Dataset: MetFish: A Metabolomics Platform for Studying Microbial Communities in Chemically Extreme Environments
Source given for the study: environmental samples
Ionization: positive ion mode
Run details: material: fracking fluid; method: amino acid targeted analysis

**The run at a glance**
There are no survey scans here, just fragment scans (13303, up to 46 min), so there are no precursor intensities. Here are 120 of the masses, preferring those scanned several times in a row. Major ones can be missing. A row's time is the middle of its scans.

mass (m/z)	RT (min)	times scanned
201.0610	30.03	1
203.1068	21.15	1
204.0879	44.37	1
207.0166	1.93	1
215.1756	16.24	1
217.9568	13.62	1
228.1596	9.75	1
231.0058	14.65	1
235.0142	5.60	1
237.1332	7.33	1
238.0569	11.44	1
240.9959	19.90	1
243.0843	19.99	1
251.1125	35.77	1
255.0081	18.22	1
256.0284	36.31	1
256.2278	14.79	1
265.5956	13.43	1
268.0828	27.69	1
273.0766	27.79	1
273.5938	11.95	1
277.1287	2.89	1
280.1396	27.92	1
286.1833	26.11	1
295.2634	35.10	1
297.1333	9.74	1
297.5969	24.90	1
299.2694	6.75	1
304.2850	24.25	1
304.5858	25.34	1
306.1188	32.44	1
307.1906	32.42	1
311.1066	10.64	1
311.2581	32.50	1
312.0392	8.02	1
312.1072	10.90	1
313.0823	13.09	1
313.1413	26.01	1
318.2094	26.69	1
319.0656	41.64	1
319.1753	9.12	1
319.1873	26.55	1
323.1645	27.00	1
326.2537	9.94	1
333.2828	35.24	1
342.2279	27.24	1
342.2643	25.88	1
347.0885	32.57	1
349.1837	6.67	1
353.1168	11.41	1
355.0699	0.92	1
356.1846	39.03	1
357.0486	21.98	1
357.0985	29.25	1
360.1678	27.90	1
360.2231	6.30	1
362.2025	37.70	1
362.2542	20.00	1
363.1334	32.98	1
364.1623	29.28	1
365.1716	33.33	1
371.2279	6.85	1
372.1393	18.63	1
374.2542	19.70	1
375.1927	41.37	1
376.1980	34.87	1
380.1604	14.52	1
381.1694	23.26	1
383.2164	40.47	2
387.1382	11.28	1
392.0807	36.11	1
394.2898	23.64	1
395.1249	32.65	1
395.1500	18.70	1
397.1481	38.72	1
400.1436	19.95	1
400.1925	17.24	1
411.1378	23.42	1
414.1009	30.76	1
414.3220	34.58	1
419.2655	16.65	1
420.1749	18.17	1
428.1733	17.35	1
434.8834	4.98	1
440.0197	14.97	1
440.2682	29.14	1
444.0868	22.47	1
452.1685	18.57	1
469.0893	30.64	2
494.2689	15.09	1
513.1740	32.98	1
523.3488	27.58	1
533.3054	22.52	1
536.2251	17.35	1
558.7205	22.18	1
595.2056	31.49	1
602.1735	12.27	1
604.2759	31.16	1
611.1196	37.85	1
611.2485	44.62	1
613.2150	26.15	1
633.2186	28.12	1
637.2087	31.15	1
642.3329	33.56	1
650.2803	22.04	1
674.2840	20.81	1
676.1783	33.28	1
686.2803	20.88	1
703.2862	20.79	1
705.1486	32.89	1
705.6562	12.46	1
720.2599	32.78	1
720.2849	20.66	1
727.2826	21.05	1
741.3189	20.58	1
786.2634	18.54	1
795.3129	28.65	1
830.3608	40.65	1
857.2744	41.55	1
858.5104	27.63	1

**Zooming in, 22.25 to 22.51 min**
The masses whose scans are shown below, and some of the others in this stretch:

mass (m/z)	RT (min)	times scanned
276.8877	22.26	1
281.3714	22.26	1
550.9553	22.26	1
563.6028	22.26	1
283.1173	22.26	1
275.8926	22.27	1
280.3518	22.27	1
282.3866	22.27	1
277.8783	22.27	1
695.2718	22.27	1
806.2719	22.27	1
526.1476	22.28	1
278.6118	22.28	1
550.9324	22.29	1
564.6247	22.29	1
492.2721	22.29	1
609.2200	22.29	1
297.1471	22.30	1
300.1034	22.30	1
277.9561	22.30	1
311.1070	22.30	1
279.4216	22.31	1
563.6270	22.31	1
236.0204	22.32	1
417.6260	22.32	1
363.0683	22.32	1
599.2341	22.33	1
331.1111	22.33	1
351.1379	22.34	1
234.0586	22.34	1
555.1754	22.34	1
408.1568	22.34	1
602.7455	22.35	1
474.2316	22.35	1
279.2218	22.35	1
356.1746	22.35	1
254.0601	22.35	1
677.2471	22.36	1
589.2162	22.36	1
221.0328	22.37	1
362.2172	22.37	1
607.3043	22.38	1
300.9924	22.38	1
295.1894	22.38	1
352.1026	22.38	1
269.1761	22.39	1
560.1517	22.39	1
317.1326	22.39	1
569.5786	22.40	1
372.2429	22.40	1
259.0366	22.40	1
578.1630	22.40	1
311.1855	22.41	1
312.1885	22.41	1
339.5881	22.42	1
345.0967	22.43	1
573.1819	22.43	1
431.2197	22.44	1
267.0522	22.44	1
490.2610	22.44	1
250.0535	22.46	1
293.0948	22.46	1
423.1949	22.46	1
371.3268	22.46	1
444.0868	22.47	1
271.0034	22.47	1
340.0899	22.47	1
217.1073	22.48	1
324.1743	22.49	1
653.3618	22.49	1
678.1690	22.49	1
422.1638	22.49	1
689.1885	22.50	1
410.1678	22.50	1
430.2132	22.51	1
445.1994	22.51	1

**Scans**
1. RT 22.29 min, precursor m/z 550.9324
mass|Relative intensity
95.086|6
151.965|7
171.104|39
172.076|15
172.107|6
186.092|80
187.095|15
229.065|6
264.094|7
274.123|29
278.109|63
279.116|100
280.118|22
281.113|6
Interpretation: Fragments with one fitting formula: 95.086 C7H11+.

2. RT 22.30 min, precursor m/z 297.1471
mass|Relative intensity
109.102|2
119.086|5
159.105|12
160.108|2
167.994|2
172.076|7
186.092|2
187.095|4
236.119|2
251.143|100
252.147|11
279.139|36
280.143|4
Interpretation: Neutral losses: H2O to 279.139, CH2O2 to 251.143.

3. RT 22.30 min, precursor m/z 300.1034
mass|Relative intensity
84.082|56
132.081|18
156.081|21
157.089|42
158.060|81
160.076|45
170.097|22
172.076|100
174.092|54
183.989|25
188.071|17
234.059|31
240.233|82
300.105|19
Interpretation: Fragments with one fitting formula: 132.081 C9H10N+, 84.082 C5H10N+. Commonly read as 84.082 (lysine or pipecolate immonium), though other structures fit.

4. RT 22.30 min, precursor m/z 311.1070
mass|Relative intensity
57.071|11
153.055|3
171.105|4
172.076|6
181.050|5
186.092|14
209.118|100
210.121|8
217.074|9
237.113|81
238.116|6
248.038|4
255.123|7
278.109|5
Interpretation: Ranked ion formulas (unconfirmed): C14H19N2O4S+, score 0.54. The first would be C14H18N2O4S as [M+H]+. Under C14H19N2O4S+: fragments: 248.038 C12H10NO3S+, 237.113 C13H17O4+, 209.118 C12H17O3+, 186.092 C12H12NO+, 181.050 C9H9O4+, 172.076 C11H10NO+, 57.071 C4H9+.

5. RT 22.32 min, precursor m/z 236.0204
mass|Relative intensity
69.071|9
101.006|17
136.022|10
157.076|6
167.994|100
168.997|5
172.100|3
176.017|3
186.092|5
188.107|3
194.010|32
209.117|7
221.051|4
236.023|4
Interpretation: Tentative composition C11H10NOS2+. Estimated probability 0.54.
Annotated peaks: m/z 101.006 C4H5OS+ | m/z 136.022 C7H6NS+ (C4H4OS lost) | m/z 167.994 C7H6NS2+ (C4H4O lost) | m/z 194.010 C9H8NS2+ (C2H2O lost) | m/z 236.023 C11H10NOS2+ (precursor)

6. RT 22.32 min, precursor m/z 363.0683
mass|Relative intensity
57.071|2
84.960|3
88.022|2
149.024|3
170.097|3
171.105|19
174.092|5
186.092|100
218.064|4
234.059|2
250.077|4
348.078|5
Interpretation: Ranked ion formulas (unconfirmed): C13H19N2O6S2+, score 0.48; C16H16ClN4O2S+, score 0.15.

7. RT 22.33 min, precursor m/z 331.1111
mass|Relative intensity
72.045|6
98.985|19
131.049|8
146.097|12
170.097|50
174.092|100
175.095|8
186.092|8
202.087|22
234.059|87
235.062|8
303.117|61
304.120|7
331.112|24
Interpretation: Neutral losses: CO to 303.117. Fragments with one fitting formula: 146.097 C10H12N+, 72.045 C3H6NO+. Ranked ion formulas (unconfirmed): C17H19N2O3S+, score 0.46.

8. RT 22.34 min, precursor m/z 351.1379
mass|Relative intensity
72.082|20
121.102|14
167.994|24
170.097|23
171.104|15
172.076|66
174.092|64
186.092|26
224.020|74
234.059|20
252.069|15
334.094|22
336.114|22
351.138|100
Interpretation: Ion C17H23N2O4S+, likely [M+H]+ of C17H22N2O4S; structure open. Estimated probability 0.93. Likely class: Naphthalenes.
Possible structures for C17H22N2O4S [M+H]+ (probability): CC(C)C(NS(=O)(=O)c1cccc2c(N(C)C)cccc12)C(=O)O 46% | CCCC(NS(=O)(=O)c1cccc2c(N(C)C)cccc12)C(=O)O 5% | not listed 49%
Annotated peaks: m/z 72.082 C4H10N+ | m/z 121.102 C9H13+ | m/z 172.076 C11H10NO+ | m/z 186.092 C12H12NO+ | m/z 234.059 C12H12NO2S+ | m/z 336.114 C16H20N2O4S+• | m/z 351.138 C17H23N2O4S+ (precursor)

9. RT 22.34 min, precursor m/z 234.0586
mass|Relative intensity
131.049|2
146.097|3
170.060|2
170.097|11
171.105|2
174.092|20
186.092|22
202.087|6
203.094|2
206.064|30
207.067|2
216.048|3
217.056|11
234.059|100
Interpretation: Tentative composition C12H12NO2S+. Estimated probability 0.84.
Annotated peaks: m/z 131.049 C9H7O+ | m/z 146.097 C10H12N+ (C2O2S lost) | m/z 170.060 C11H8NO+ (CH4OS lost) | m/z 186.092 C12H12NO+ (OS lost) | m/z 202.087 C12H12NO2+ (S lost) | m/z 206.064 C11H12NOS+ (CO lost) | m/z 216.048 C12H10NOS+ (H2O lost) | m/z 217.056 C12H11NOS+• | m/z 234.059 C12H12NO2S+ (precursor)

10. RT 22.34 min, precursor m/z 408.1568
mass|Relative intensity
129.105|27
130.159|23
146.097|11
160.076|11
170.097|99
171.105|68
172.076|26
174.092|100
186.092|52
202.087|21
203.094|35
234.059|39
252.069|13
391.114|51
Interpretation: Tentative composition C19H26N3O5S+. Estimated probability 0.53.
Annotated peaks: m/z 130.159 C8H20N+ | m/z 146.097 C10H12N+ | m/z 160.076 C10H10NO+ | m/z 172.076 C11H10NO+ | m/z 186.092 C12H12NO+ | m/z 202.087 C12H12NO2+ | m/z 203.094 C12H13NO2+• | m/z 234.059 C12H12NO2S+

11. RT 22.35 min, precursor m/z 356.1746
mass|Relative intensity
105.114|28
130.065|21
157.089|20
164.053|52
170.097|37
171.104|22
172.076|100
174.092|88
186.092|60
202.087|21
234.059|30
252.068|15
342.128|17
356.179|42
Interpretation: Fragments with one fitting formula: 130.065 C9H8N+, 105.114 C3H13N4+. Commonly read as 130.065 (indole methylene), though other structures fit.

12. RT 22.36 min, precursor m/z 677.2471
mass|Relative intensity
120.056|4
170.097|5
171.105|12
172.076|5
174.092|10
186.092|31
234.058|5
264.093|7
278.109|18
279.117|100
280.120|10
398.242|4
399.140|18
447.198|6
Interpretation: Tentative composition C35H33N8O7+. Estimated probability 0.57.
Possible structures for C35H32N8O7 [M+H]+ (probability): COc1cc(-c2cn(C)c(=O)c3cnccc23)cc(OC)c1CN(C)Cc1cn(-c2ccc3c(c2)C(=O)N(C2CCC(=O)NC2=O)C3=O)nn1 29% | not listed 71%
Annotated peaks: m/z 120.056 C6H6N3+ | m/z 172.076 C11H10NO+ | m/z 186.092 C12H12NO+

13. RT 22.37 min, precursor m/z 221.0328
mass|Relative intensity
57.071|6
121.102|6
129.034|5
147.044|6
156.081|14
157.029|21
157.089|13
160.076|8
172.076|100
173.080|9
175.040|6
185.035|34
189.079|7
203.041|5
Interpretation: Fragments with one fitting formula: 57.071 C4H9+.

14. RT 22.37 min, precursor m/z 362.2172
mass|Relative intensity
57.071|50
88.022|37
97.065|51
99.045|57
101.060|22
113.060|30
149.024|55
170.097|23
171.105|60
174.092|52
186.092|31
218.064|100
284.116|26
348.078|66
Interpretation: Fragments with one fitting formula: 113.060 C6H9O2+, 101.060 C5H9O2+, 99.045 C5H7O2+, 97.065 C6H9O+, 57.071 C4H9+.

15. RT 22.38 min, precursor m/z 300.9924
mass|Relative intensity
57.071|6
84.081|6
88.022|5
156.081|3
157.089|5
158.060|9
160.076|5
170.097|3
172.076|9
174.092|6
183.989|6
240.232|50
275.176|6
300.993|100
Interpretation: Fragments with one fitting formula: 84.081 C5H10N+, 57.071 C4H9+.

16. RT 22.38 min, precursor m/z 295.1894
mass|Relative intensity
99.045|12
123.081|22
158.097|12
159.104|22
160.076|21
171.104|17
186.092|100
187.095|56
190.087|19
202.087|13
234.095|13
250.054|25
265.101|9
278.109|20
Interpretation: Fragments with one fitting formula: 158.097 C11H12N+, 123.081 C8H11O+, 99.045 C5H7O2+.

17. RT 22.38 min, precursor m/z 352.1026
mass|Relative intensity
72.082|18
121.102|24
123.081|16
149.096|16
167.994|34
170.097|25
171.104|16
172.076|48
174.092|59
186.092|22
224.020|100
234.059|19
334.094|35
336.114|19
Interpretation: Best formula C16H17NO8 as [M+H]+; not identified further.
Annotated peaks: m/z 72.082 C4H10N+ | m/z 121.102 C9H13+ | m/z 123.081 C8H11O+ | m/z 149.096 C10H13O+ | m/z 172.076 C11H10NO+ | m/z 186.092 C12H12NO+ | m/z 224.020 C9H6NO6+ | m/z 334.094 C16H16NO7+ (H2O lost)

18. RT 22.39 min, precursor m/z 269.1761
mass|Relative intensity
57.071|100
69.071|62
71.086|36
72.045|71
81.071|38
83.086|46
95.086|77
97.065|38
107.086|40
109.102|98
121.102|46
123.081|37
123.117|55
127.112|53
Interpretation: Composition C15H25O4+; not identified further. Estimated probability 1.00.
Annotated peaks: m/z 57.071 C4H9+ | m/z 69.071 C5H9+ | m/z 71.086 C5H11+ | m/z 81.071 C6H9+ | m/z 83.086 C6H11+ | m/z 95.086 C7H11+ | m/z 97.065 C6H9O+ | m/z 107.086 C8H11+ | m/z 109.102 C8H13+ | m/z 121.102 C9H13+ | m/z 123.081 C8H11O+ | m/z 123.117 C9H15+ | m/z 127.112 C8H15O+

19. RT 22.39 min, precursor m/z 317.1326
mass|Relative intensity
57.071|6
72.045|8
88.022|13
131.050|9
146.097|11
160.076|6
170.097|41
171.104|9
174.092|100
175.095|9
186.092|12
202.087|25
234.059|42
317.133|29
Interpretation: Ion C17H21N2O2S+, likely [M+H]+ of C17H20N2O2S; structure open. Estimated probability 0.79. Likely class: Thioethers. This scan alone may not settle the call.
Annotated peaks: m/z 57.071 C4H9+ | m/z 72.045 C3H6NO+ | m/z 88.022 C3H6NS+ | m/z 131.050 C9H7O+ | m/z 146.097 C10H12N+ | m/z 160.076 C10H10NO+ | m/z 186.092 C12H12NO+ | m/z 202.087 C12H12NO2+ | m/z 234.059 C12H12NO2S+ (C5H9N lost) | m/z 317.133 C17H21N2O2S+ (precursor)

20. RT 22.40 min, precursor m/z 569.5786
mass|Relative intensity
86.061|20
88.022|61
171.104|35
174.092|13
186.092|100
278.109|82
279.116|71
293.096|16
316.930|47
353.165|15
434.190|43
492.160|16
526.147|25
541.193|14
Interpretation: Fragments with one fitting formula: 86.061 C4H8NO+.

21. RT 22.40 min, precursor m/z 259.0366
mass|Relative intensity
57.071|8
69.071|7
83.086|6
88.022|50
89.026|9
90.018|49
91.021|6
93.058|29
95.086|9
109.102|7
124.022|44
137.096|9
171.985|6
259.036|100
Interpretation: Fragments with one fitting formula: 95.086 C7H11+, 83.086 C6H11+, 69.071 C5H9+, 57.071 C4H9+.

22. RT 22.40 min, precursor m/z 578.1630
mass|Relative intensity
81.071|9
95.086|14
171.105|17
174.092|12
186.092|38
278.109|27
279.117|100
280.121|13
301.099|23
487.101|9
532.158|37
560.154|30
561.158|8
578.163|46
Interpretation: Neutral losses: H2O to 560.154, CH2O2 to 532.158. Fragments with one fitting formula: 95.086 C7H11+, 81.071 C6H9+. Ranked ion formulas (unconfirmed): C26H32N3O8S2+, score 0.40.

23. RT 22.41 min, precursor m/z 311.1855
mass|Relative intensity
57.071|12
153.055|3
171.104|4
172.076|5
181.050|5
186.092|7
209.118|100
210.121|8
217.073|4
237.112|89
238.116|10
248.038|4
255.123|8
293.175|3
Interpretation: Tentative composition C17H27O5+. Estimated probability 0.83.
Annotated peaks: m/z 57.071 C4H9+ | m/z 181.050 C9H9O4+ | m/z 209.118 C12H17O3+ | m/z 237.112 C13H17O4+ (C4H10O lost) | m/z 255.123 C13H19O5+ (C4H8 lost)

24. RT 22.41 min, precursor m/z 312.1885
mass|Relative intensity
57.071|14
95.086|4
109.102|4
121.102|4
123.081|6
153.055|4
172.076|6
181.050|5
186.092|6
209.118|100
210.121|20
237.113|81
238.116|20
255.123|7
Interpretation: Tentative composition C17H27O5+. What was isolated is the M+1 isotope of that ion. Estimated probability 0.59.

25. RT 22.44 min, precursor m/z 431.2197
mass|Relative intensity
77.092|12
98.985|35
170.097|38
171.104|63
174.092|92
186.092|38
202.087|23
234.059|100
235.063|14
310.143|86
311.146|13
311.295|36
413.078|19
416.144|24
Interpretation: No confident match or formula.

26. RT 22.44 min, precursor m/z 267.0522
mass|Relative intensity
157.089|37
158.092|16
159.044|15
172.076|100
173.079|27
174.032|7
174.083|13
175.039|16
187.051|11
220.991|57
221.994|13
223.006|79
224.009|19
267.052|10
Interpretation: Tentative composition C12H12NO4S+. What was isolated is the M+1 isotope of that ion. Estimated probability 0.71.

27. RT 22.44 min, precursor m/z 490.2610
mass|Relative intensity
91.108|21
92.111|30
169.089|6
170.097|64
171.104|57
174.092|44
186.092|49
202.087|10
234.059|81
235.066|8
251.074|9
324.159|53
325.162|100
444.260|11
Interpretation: Unassigned.

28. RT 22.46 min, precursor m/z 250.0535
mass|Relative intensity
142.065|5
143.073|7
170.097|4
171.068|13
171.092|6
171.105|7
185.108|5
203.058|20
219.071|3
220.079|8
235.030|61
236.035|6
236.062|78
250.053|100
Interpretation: Ion C12H12NO3S+, likely [M+H]+ of C12H11NO3S; structure open. Estimated probability 0.87.
Annotated peaks: m/z 142.065 C10H8N+ | m/z 171.068 C11H9NO+• | m/z 203.058 C11H9NO3+• | m/z 235.030 C11H9NO3S+• | m/z 250.053 C12H12NO3S+ (precursor)

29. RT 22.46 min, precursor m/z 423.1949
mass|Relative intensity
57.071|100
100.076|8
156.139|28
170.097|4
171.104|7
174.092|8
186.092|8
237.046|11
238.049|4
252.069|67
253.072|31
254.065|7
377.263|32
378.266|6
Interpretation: Fragments with one fitting formula: 100.076 C5H10NO+, 57.071 C4H9+.

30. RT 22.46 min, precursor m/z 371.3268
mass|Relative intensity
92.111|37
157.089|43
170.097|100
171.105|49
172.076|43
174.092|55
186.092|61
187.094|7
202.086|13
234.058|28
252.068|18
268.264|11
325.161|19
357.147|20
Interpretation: Ranked ion formulas (unconfirmed): C21H43N2O3+, score 0.54.

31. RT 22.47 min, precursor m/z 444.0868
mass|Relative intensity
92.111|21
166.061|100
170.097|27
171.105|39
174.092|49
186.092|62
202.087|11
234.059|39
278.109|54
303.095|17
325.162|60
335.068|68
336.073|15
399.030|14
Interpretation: Neutral losses: C2H7N to 399.030. Ranked ion formulas (unconfirmed): C20H18N3O7S+, score 0.40.

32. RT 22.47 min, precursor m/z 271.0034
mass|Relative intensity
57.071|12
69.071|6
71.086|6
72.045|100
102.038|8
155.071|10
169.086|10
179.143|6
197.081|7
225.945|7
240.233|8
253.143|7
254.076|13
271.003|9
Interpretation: Tentative composition C12H8NaO4S+. This ion alone may not settle the call. Much of the strong signal is not assigned to this ion.

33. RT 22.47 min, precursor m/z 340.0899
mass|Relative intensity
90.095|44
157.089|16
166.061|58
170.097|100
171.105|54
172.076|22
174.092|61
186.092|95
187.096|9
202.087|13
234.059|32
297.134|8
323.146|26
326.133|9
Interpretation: No confident match or formula.

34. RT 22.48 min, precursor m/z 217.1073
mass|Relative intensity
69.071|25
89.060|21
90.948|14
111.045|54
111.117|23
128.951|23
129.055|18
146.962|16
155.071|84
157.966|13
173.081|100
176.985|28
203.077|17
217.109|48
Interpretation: Tentatively Lactone G (AA-DEG), O=C1CCCCC(=O)OCCOCCO1 or a related isomer (C10H16O5, [M+H]+). Estimated probability 0.53.
Possible structures (probability): Lactone G (AA-DEG), O=C1CCCCC(=O)OCCOCCO1 as [M+H]+ 20% | bis(2-hydroxyethyl) hexanedioate, O=C(CCCCC(=O)OCCO)OCCO as [M+H-H2O]+ 5% | not listed 75%
Annotated peaks: m/z 69.071 C5H9+ | m/z 89.060 C4H9O2+ | m/z 111.045 C6H7O2+ | m/z 111.117 C8H15+ | m/z 129.055 C6H9O3+ (C4H8O2 lost) | m/z 155.071 C8H11O3+ (C2H6O2 lost) | m/z 173.081 C8H13O4+ (C2H4O lost) | m/z 217.109 C10H17O5+ (precursor)

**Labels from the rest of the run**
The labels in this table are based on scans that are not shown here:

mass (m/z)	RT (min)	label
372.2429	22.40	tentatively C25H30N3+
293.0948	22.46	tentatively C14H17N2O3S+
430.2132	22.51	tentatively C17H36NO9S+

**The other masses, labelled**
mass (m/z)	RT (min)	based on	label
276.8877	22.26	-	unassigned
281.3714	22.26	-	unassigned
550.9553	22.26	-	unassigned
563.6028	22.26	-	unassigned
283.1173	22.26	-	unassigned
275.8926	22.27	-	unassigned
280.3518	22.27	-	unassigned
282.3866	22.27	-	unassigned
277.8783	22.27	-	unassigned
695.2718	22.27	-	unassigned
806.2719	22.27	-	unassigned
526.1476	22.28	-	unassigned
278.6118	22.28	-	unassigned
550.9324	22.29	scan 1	unassigned
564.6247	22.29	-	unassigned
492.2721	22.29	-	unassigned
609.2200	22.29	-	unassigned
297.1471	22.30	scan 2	unassigned
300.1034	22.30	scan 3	unassigned
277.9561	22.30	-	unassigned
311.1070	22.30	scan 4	unassigned
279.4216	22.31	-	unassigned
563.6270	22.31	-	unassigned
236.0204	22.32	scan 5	tentatively C11H10NOS2+
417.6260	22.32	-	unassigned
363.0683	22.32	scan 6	unassigned
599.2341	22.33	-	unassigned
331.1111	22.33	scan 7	unassigned
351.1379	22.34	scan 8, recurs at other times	probably C17H22N2O4S [M+H]+ (perhaps background, or a peak's tail)
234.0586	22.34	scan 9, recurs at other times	tentatively C12H12NO2S+ (perhaps background, or a peak's tail)
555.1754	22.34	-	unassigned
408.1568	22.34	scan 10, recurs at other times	tentatively C19H26N3O5S+ (perhaps background, or a peak's tail)
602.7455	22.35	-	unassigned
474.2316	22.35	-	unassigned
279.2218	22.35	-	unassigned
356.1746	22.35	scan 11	unassigned
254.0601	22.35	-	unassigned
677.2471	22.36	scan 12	tentatively C35H33N8O7+
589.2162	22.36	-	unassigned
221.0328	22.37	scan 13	unassigned
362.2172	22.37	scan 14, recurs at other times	unassigned (perhaps background, or a peak's tail)
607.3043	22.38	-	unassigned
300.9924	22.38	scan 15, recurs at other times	unassigned (perhaps background, or a peak's tail)
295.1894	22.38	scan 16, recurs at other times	unassigned (perhaps background, or a peak's tail)
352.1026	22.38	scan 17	probably C16H17NO8 [M+H]+
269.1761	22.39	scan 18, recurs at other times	C15H25O4+ (perhaps background, or a peak's tail)
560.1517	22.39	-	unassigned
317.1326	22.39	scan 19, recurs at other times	probably C17H20N2O2S [M+H]+ (perhaps background, or a peak's tail)
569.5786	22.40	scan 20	unassigned
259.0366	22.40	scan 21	unassigned
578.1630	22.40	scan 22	unassigned
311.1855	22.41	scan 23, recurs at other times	tentatively C17H27O5+ (perhaps background, or a peak's tail)
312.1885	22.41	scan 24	perhaps an isotope peak of C17H27O5+
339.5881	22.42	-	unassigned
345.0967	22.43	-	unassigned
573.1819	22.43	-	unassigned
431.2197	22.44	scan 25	unassigned
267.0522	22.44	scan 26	perhaps an isotope peak of C12H12NO4S+
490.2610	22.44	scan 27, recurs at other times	unassigned (perhaps background, or a peak's tail)
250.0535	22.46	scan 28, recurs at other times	probably C12H11NO3S [M+H]+ (perhaps background, or a peak's tail)
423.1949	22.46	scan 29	unassigned
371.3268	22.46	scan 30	unassigned
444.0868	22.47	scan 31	unassigned
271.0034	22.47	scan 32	tentatively C12H8NaO4S+ (the spectrum may be mixed)
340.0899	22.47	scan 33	unassigned
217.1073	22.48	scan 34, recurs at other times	tentatively Lactone G (AA-DEG) or an isomer, C10H16O5 [M+H]+, usually a lab contaminant (perhaps background, or a peak's tail)
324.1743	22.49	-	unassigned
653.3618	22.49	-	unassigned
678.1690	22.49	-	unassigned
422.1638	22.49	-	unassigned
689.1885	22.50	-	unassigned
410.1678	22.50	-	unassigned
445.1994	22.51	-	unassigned